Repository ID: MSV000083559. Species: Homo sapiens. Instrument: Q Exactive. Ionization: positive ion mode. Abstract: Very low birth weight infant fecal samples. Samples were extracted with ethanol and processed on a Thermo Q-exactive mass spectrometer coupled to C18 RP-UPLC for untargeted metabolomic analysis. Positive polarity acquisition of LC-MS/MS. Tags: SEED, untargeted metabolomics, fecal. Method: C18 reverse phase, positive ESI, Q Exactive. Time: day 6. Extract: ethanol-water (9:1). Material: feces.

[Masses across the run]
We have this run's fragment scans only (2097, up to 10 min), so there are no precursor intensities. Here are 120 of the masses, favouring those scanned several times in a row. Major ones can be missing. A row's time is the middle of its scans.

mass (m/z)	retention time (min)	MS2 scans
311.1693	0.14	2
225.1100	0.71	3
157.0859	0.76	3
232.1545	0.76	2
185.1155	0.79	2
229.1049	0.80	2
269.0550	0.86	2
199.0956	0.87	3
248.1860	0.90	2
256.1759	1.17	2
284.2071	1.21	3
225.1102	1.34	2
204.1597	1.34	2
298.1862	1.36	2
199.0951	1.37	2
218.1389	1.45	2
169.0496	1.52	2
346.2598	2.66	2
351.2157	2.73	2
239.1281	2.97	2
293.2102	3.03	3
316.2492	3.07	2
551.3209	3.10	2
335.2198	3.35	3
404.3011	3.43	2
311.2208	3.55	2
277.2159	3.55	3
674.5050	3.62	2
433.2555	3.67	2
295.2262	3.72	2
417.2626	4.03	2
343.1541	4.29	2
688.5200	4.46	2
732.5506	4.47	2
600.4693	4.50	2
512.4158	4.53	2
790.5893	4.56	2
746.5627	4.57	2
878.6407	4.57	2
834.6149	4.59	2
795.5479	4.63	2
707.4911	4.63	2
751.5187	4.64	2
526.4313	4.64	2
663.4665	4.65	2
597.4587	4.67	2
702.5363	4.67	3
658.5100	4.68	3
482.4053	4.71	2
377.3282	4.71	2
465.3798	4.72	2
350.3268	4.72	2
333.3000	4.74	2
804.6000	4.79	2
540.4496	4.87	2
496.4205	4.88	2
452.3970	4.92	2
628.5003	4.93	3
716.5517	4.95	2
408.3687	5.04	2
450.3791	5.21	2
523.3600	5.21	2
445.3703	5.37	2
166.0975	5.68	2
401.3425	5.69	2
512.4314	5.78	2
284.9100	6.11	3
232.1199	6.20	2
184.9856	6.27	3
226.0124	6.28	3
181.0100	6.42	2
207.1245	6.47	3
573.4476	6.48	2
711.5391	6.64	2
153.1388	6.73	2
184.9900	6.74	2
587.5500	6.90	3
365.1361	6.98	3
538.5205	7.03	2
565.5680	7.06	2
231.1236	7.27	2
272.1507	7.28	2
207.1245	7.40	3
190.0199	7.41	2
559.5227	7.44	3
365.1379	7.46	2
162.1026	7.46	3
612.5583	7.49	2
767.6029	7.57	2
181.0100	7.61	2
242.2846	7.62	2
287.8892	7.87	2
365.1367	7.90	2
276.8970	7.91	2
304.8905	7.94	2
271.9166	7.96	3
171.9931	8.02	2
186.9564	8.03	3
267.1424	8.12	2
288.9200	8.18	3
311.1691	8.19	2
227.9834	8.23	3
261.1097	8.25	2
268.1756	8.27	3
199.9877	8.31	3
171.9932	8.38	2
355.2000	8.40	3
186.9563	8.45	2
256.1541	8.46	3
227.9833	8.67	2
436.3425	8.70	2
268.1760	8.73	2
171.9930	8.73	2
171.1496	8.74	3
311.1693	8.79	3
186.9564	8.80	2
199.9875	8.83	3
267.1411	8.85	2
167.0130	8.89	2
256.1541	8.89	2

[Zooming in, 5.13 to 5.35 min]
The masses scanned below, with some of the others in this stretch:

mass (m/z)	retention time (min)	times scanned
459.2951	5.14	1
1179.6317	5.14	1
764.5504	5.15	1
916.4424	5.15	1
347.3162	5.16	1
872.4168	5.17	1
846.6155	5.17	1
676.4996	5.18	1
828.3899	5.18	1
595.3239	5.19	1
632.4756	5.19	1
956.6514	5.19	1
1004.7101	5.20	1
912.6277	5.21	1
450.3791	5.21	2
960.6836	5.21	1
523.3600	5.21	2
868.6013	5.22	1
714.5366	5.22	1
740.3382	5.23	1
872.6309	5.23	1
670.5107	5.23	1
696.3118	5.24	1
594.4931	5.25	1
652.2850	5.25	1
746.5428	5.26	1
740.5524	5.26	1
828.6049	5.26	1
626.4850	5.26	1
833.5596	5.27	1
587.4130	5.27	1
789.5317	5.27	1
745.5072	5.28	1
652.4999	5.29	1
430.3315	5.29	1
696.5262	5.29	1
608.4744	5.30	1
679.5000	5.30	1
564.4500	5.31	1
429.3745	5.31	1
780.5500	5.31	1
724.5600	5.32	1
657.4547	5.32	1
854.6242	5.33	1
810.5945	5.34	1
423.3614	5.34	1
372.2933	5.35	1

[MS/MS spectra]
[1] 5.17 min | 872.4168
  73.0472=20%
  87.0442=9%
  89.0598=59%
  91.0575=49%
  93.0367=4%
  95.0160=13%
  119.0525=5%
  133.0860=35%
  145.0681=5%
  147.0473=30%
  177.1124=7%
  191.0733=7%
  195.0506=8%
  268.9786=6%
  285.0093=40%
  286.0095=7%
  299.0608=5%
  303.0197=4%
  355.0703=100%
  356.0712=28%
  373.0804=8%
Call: Likely siloxane background ion. A better scan would help confirm this.

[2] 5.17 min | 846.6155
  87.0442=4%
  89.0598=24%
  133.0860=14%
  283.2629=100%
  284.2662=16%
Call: Likely CCCCCCCCCCCCCCCC(=O)OCCOCCOCCOCCOCCOCCOCCOCCOCCOCCOCCOCCOCCO or a close isomer (C42H84O15, [M+NH4]+). Class: Fatty Acyls.
Assigned peaks: m/z 283.2629 C18H35O2+; m/z 89.0598 C4H9O2+; m/z 87.0442 C4H7O2+

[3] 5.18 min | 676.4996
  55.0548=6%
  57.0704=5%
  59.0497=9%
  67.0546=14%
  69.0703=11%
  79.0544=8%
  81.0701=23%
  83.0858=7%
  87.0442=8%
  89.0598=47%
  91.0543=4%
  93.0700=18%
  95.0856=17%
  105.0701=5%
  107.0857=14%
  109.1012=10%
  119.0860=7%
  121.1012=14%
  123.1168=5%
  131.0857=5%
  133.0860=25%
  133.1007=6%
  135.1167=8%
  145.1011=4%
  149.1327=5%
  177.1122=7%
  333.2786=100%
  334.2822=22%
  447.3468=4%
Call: [M+NH4]+ of C36H66O10; a weak lead is CCCCCCCCCCCCc1ccc(OCCOCCOCCOCCOCCOCCOCCOCCOCCO)cc1 or something close to it. A better scan would help confirm this.
Assigned peaks: m/z 333.2786 C22H37O2+; m/z 149.1327 C11H17+; m/z 145.1011 C11H13+; m/z 135.1167 C10H15+; m/z 131.0857 C10H11+; m/z 123.1168 C9H15+; m/z 121.1012 C9H13+; m/z 119.0860 C9H11+; m/z 109.1012 C8H13+; m/z 107.0857 C8H11+; m/z 105.0701 C8H9+; m/z 95.0856 C7H11+; m/z 93.0700 C7H9+; m/z 91.0543 C7H7+; m/z 87.0442 C4H7O2+; m/z 83.0858 C6H11+; m/z 81.0701 C6H9+; m/z 79.0544 C6H7+; m/z 69.0703 C5H9+; m/z 67.0546 C5H7+; m/z 59.0497 C3H7O+; m/z 57.0704 C4H9+; m/z 55.0548 C4H7+
Ranked candidates for C36H66O10 [M+NH4]+: CCCCCCCCCCCCc1ccc(OCCOCCOCCOCCOCCOCCOCCOCCOCCO)cc1: 25%; other: 75%

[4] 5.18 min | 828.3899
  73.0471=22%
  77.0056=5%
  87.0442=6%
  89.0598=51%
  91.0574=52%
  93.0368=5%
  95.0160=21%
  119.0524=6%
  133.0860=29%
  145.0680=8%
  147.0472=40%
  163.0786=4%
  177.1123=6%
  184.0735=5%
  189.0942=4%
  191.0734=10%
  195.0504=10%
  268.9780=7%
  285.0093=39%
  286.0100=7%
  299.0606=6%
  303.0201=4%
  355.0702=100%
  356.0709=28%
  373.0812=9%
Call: Fragments with one fitting formula: 89.0598 C4H9O2+, 87.0442 C4H7O2+. Possible markers: 89.0598 (polyethylene glycol unit). Formula: undetermined. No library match.

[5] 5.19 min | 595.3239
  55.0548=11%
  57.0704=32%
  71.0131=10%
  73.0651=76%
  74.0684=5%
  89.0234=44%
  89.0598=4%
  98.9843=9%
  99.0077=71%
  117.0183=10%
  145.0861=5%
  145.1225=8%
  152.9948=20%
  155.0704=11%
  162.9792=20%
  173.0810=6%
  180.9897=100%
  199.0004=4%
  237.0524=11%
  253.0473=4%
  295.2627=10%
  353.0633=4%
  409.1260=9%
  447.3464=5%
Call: Fragments with one fitting formula: 99.0077 C4H3O3+, 89.0234 C3H5O3+, 73.0651 C4H9O+, 71.0131 C3H3O2+, 57.0704 C4H9+, 55.0548 C4H7+. Tentative formulas, best first: C28H52O11P+ 0.13; C33H48NaO8+ 0.12. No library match.

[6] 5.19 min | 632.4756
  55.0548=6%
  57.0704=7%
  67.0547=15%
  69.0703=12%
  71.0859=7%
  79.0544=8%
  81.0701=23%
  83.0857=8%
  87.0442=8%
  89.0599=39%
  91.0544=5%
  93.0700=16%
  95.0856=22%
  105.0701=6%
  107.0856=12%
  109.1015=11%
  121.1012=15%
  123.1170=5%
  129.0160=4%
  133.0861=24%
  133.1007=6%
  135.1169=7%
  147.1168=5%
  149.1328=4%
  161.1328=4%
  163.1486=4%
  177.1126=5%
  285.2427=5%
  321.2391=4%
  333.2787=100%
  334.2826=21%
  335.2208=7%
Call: Ion C34H66NO9+, likely [M+NH4]+ of C34H62O9; structure open. A better scan would help confirm this.
Assigned peaks: m/z 335.2208 C20H31O4+; m/z 333.2787 C22H37O2+; m/z 285.2427 C17H33O3+; m/z 163.1486 C12H19+; m/z 161.1328 C12H17+; m/z 149.1328 C11H17+; m/z 147.1168 C11H15+; m/z 135.1169 C10H15+; m/z 123.1170 C9H15+; m/z 121.1012 C9H13+; m/z 109.1015 C8H13+; m/z 107.0856 C8H11+; m/z 105.0701 C8H9+; m/z 95.0856 C7H11+; m/z 93.0700 C7H9+; m/z 91.0544 C7H7+; m/z 87.0442 C4H7O2+; m/z 83.0857 C6H11+; m/z 81.0701 C6H9+; m/z 79.0544 C6H7+; m/z 71.0859 C5H11+; m/z 69.0703 C5H9+; m/z 67.0547 C5H7+; m/z 57.0704 C4H9+; m/z 55.0548 C4H7+

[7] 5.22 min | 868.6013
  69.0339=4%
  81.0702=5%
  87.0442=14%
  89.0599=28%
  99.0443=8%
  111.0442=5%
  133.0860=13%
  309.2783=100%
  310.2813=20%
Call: Tentative composition C42H87NNaO15+. This ion alone may not settle the call.
Assigned peaks: m/z 111.0442 C6H7O2+; m/z 99.0443 C5H7O2+; m/z 89.0599 C4H9O2+; m/z 87.0442 C4H7O2+; m/z 81.0702 C6H9+; m/z 69.0339 C4H5O+

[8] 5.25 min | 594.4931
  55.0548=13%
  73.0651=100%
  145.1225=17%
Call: Tentative composition C32H68NO8+.
Assigned peaks: m/z 145.1225 C8H17O2+; m/z 73.0651 C4H9O+; m/z 55.0548 C4H7+
Ranked candidates for C32H64O8 [M+NH4]+: 1,6,11,16,21,26,31,36-octaoxacyclotetracontane, C1CCOCCCCOCCCCOCCCCOCCCCOCCCCOCCCCOCCCCOC1: 32%; other: 68%

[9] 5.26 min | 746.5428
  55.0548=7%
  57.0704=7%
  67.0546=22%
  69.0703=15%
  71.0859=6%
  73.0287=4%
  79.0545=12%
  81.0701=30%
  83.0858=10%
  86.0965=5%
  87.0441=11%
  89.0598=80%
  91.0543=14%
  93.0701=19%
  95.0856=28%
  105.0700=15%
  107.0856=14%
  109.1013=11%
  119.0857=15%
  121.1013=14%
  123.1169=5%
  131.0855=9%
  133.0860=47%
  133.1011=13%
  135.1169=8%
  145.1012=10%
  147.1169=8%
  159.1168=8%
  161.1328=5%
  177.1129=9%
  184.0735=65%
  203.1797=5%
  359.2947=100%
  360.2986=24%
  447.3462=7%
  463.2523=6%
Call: Fragments with one fitting formula: 159.1168 C12H15+, 147.1169 C11H15+, 145.1012 C11H13+, 135.1169 C10H15+, 131.0855 C10H11+, 121.1013 C9H13+, 119.0857 C9H11+, 109.1013 C8H13+, 107.0856 C8H11+, 105.0700 C8H9+, 95.0856 C7H11+, 93.0701 C7H9+, 91.0543 C7H7+, 89.0598 C4H9O2+, 87.0441 C4H7O2+, 86.0965 C5H12N+, 83.0858 C6H11+, 81.0701 C6H9+, 79.0545 C6H7+, 71.0859 C5H11+, 69.0703 C5H9+, 67.0546 C5H7+, 57.0704 C4H9+, 55.0548 C4H7+. Possible markers: 89.0598 (polyethylene glycol unit). Formula: undetermined. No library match.

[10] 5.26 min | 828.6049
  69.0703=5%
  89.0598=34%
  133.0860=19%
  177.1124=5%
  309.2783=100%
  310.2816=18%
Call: [M+NH4]+ of C42H82O14; a weak lead is CCCCCCCCC=CCCCCCCCC(=O)OCCOCCOCCOCCOCCOCCOCCOCCOCCOCCOCCOCCO or something close to it.
Assigned peaks: m/z 309.2783 C20H37O2+; m/z 177.1124 C8H17O4+; m/z 89.0598 C4H9O2+; m/z 69.0703 C5H9+

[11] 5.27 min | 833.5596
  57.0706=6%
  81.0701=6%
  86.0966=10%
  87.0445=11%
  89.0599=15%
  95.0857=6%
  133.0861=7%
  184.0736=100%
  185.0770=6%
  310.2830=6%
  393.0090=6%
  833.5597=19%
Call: Appears at about the same time as scan 10, and together they fit one molecule, C42H82O14, as [M+NH4]+ there and [M+Na]+ here. From this scan alone: Fragments with one fitting formula: 95.0857 C7H11+, 89.0599 C4H9O2+, 87.0445 C4H7O2+, 86.0966 C5H12N+, 81.0701 C6H9+, 57.0706 C4H9+. Possible markers: 89.0599 (polyethylene glycol unit). Formula: undetermined. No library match.

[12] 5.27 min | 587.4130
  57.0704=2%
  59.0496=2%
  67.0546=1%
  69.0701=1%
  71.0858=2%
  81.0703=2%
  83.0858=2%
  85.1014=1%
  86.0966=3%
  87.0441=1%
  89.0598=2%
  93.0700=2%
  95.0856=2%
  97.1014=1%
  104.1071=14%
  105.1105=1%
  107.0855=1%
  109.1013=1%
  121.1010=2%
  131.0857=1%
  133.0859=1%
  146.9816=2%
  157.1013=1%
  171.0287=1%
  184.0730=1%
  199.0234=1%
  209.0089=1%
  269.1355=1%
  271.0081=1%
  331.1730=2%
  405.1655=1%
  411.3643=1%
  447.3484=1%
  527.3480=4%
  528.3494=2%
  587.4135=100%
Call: Fragments with one fitting formula: 121.1010 C9H13+, 109.1013 C8H13+, 107.0855 C8H11+, 104.1071 C5H14NO+, 97.1014 C7H13+, 95.0856 C7H11+, 93.0700 C7H9+, 89.0598 C4H9O2+, 87.0441 C4H7O2+, 86.0966 C5H12N+, 83.0858 C6H11+, 81.0703 C6H9+, 71.0858 C5H11+, 69.0701 C5H9+, 67.0546 C5H7+, 59.0496 C3H7O+, 57.0704 C4H9+. Possible markers: 104.1071 (choline), 89.0598 (polyethylene glycol unit). Formula: undetermined. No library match.

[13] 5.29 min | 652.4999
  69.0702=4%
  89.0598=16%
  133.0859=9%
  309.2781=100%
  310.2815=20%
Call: [M+NH4]+ of C34H66O10; a weak lead is CCCCCCCCC=CCCCCCCCC(=O)OCCOCCOCCOCCOCCOCCOCCOCCO or something close to it. Class: Fatty Acyls.
Assigned peaks: m/z 309.2781 C20H37O2+; m/z 69.0702 C5H9+

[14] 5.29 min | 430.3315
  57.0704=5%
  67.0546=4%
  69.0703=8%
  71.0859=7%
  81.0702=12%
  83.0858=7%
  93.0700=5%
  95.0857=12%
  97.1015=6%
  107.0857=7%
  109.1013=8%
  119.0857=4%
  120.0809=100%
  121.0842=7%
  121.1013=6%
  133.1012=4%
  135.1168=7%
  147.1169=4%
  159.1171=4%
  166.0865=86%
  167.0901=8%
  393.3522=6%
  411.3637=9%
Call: Level 3: C27H43NO3 | [M+H]+ | FA 18:1 amide of phenylalanine or isomer. (N-acyl amide).
Assigned peaks: m/z 166.0865 C9H12NO2+; m/z 135.1168 C10H15+; m/z 121.1013 C9H13+; m/z 120.0809 C8H10N+; m/z 109.1013 C8H13+; m/z 97.1015 C7H13+; m/z 95.0857 C7H11+; m/z 93.0700 C7H9+; m/z 83.0858 C6H11+; m/z 81.0702 C6H9+; m/z 69.0703 C5H9+; m/z 67.0546 C5H7+

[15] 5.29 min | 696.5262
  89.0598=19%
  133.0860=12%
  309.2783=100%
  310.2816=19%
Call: [M+NH4]+ of C36H70O11; a weak lead is CCCCCCCCC=CCCCCCCCC(=O)OCCOCCOCCOCCOCCOCCOCCOCCOCCO or something close to it. Class: Fatty Acyls.
Assigned peaks: m/z 309.2783 C20H37O2+; m/z 89.0598 C4H9O2+

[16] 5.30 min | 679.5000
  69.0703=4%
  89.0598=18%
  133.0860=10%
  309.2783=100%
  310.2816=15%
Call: Elutes with scan 15, and together they fit one molecule, C36H70O11, as [M+NH4]+ there and [M+H]+ here. [M+H]+ of C36H70O11; a weak lead is CCCCCCCCC=CCCCCCCCC(=O)OCCOCCOCCOCCOCCOCCOCCOCCOCCO or something close to it. Class: Fatty Acyls.
Assigned peaks: m/z 309.2783 C20H37O2+; m/z 89.0598 C4H9O2+; m/z 69.0703 C5H9+

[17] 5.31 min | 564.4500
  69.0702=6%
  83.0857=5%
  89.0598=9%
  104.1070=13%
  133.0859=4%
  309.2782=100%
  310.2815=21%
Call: [M+NH4]+ of C30H58O8; a weak lead is CCCCCCCCC=CCCCCCCCC(=O)OCCOCCOCCOCCOCCOCCO or something close to it. Class: Fatty Acyls.
Assigned peaks: m/z 309.2782 C20H37O2+; m/z 83.0857 C6H11+; m/z 69.0702 C5H9+

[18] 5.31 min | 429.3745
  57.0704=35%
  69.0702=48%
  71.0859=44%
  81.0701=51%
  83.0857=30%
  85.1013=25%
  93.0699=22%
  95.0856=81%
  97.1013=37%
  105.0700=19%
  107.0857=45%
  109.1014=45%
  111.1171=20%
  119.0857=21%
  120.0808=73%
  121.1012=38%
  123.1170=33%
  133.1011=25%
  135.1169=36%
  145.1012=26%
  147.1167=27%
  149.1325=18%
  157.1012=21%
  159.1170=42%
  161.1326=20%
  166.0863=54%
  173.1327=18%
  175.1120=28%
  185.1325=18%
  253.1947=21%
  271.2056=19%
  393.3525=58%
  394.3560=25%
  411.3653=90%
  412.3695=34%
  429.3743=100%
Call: Neutral losses: H2O to 411.3653, 2 H2O to 393.3525. Fragments with one fitting formula: 173.1327 C13H17+, 161.1326 C12H17+, 159.1170 C12H15+, 157.1012 C12H13+, 149.1325 C11H17+, 147.1167 C11H15+, 145.1012 C11H13+, 135.1169 C10H15+, 123.1170 C9H15+, 121.1012 C9H13+, 120.0808 C8H10N+, 119.0857 C9H11+, 111.1171 C8H15+, 109.1014 C8H13+, 107.0857 C8H11+, 105.0700 C8H9+, 97.1013 C7H13+, 95.0856 C7H11+, 93.0699 C7H9+, 85.1013 C6H13+, 83.0857 C6H11+, 81.0701 C6H9+, 71.0859 C5H11+, 69.0702 C5H9+, 57.0704 C4H9+. Possible markers: 120.0808 (phenylalanine immonium). Formula: undetermined. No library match.

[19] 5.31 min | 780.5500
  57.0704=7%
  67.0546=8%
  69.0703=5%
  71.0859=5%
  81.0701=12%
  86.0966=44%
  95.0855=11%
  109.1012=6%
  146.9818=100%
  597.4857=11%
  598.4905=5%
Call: Ion C42H80NNaO8P+, likely [M+Na]+ of C42H80NO8P; structure open. Class: Glycerophospholipids.
Assigned peaks: m/z 146.9818 C2H5NaO4P+; m/z 109.1012 C8H13+; m/z 95.0855 C7H11+; m/z 86.0966 C5H12N+; m/z 81.0701 C6H9+; m/z 71.0859 C5H11+; m/z 69.0703 C5H9+; m/z 67.0546 C5H7+; m/z 57.0704 C4H9+

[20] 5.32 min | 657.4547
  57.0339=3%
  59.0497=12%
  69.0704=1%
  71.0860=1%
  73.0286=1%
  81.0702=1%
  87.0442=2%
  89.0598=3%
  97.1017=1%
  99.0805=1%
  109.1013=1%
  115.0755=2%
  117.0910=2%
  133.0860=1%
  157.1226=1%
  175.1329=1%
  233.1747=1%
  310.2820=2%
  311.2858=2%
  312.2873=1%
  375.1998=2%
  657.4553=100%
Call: Comes out with scan 13, and the two masses fit one molecule, C34H66O10, as [M+NH4]+ there and [M+Na]+ here. So this ion is probably C34H66NaO10+.
Assigned peaks: m/z 657.4553 precursor; m/z 233.1747 C12H25O4+; m/z 175.1329 C9H19O3+; m/z 157.1226 C9H17O2+; m/z 117.0910 C6H13O2+; m/z 115.0755 C6H11O2+; m/z 109.1013 C8H13+; m/z 99.0805 C6H11O+; m/z 97.1017 C7H13+; m/z 87.0442 C4H7O2+; m/z 81.0702 C6H9+; m/z 73.0286 C3H5O2+; m/z 71.0860 C5H11+; m/z 69.0704 C5H9+; m/z 59.0497 C3H7O+; m/z 57.0339 C3H5O+
Ranked candidates for C34H66O10 [M+Na]+: CCCCCCCCCCCCCCCCCC(=O)OCCOCCOCCOCCOCCOCCOCCOC(C)=O: 41%; other: 59%

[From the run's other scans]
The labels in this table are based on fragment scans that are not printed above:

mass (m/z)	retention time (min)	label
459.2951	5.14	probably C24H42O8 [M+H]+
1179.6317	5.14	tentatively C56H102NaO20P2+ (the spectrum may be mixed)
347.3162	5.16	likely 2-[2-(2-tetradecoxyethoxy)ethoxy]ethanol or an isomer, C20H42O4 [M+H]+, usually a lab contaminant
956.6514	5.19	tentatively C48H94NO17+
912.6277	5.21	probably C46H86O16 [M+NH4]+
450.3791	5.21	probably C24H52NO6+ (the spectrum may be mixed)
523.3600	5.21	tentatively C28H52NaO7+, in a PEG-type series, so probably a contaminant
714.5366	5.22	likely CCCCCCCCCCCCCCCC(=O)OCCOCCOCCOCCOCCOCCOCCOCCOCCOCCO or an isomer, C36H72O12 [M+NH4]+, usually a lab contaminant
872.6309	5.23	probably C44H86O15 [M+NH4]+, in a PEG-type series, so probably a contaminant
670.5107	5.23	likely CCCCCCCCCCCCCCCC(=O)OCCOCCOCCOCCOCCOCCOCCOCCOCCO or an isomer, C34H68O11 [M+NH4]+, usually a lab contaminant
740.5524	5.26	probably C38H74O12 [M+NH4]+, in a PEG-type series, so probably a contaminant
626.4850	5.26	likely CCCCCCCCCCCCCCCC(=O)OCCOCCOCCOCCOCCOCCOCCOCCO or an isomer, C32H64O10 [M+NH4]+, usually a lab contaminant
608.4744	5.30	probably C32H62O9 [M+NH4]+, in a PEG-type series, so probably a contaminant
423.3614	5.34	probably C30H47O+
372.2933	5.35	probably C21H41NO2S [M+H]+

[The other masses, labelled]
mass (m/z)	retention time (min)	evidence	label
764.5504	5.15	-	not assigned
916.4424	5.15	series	probably a PEG-type polymer or detergent, in a series with steps of C2H4O
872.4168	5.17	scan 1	probably a siloxane background ion, in a PEG-type series, so probably a contaminant
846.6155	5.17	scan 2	likely CCCCCCCCCCCCCCCC(=O)OCCOCCOCCOCCOCCOCCOCCOCCOCCOCCOCCOCCOCCO or an isomer, C42H84O15 [M+NH4]+, usually a lab contaminant
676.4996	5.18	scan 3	tentatively CCCCCCCCCCCCc1ccc(OCCOCCOCCOCCOCCOCCOCCOCCOCCO)cc1 or an isomer, C36H66O10 [M+NH4]+, usually a lab contaminant
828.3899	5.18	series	probably a PEG-type polymer or detergent, in a series with steps of C2H4O
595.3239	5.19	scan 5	not assigned
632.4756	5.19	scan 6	probably C34H62O9 [M+NH4]+
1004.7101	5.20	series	probably a PEG-type polymer or detergent, in a series with steps of C2H4O
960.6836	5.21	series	probably a PEG-type polymer or detergent, in a series with steps of C2H4O
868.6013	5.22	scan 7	tentatively C42H87NNaO15+
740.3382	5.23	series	probably a PEG-type polymer or detergent, in a series with steps of C2H4O
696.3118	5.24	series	probably a PEG-type polymer or detergent, in a series with steps of C2H4O
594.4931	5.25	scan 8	tentatively C32H68NO8+
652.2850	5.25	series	probably a PEG-type polymer or detergent, in a series with steps of C2H4O
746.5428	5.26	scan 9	not assigned
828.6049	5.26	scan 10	tentatively CCCCCCCCC=CCCCCCCCC(=O)OCCOCCOCCOCCOCCOCCOCCOCCOCCOCCOCCOCCO or an isomer, C42H82O14 [M+NH4]+, usually a lab contaminant
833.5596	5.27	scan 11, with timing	probably [M+Na]+ of the molecule that gives 828.6049 (C42H82O14), usually a lab contaminant
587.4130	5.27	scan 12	not assigned
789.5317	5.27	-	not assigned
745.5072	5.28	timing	probably [M+Na]+ of the molecule that gives 740.5524 (C38H74O12), in a PEG-type series, so probably a contaminant
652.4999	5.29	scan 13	tentatively CCCCCCCCC=CCCCCCCCC(=O)OCCOCCOCCOCCOCCOCCOCCOCCO or an isomer, C34H66O10 [M+NH4]+, usually a lab contaminant
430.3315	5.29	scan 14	tentatively FA 18:1 amide of phenylalanine or an isomer, C27H43NO3 [M+H]+
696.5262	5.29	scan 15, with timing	probably [M+NH4]+ of the molecule that gives 679.5000 (C36H70O11), usually a lab contaminant
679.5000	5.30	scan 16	tentatively CCCCCCCCC=CCCCCCCCC(=O)OCCOCCOCCOCCOCCOCCOCCOCCOCCO or an isomer, C36H70O11 [M+H]+, usually a lab contaminant
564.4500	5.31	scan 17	tentatively CCCCCCCCC=CCCCCCCCC(=O)OCCOCCOCCOCCOCCOCCO or an isomer, C30H58O8 [M+NH4]+, usually a lab contaminant
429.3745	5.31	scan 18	not assigned
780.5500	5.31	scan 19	probably C42H80NO8P [M+Na]+
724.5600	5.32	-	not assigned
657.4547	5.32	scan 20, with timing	probably [M+Na]+ of the molecule that gives 652.4999 (C34H66O10), usually a lab contaminant
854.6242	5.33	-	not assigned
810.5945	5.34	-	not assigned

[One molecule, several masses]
- At 5.26 min, 2 masses probably come from one molecule, C38H74O12, in a PEG-type series, so probably a contaminant: 740.5524 [M+NH4]+ and 745.5072 [M+Na]+.
- At 5.26 min, 2 masses probably come from one molecule, tentatively CCCCCCCCC=CCCCCCCCC(=O)OCCOCCOCCOCCOCCOCCOCCOCCOCCOCCOCCOCCO or an isomer (C42H82O14), usually a lab contaminant: 828.6049 [M+NH4]+ and 833.5596 [M+Na]+.
- At 5.29 min, 2 masses probably come from one molecule, tentatively CCCCCCCCC=CCCCCCCCC(=O)OCCOCCOCCOCCOCCOCCOCCOCCO or an isomer (C34H66O10), usually a lab contaminant: 652.4999 [M+NH4]+ and 657.4547 [M+Na]+.
- At 5.30 min, 2 masses probably come from one molecule, tentatively CCCCCCCCC=CCCCCCCCC(=O)OCCOCCOCCOCCOCCOCCOCCOCCOCCO or an isomer (C36H70O11), usually a lab contaminant: 679.5000 [M+H]+ and 696.5262 [M+NH4]+.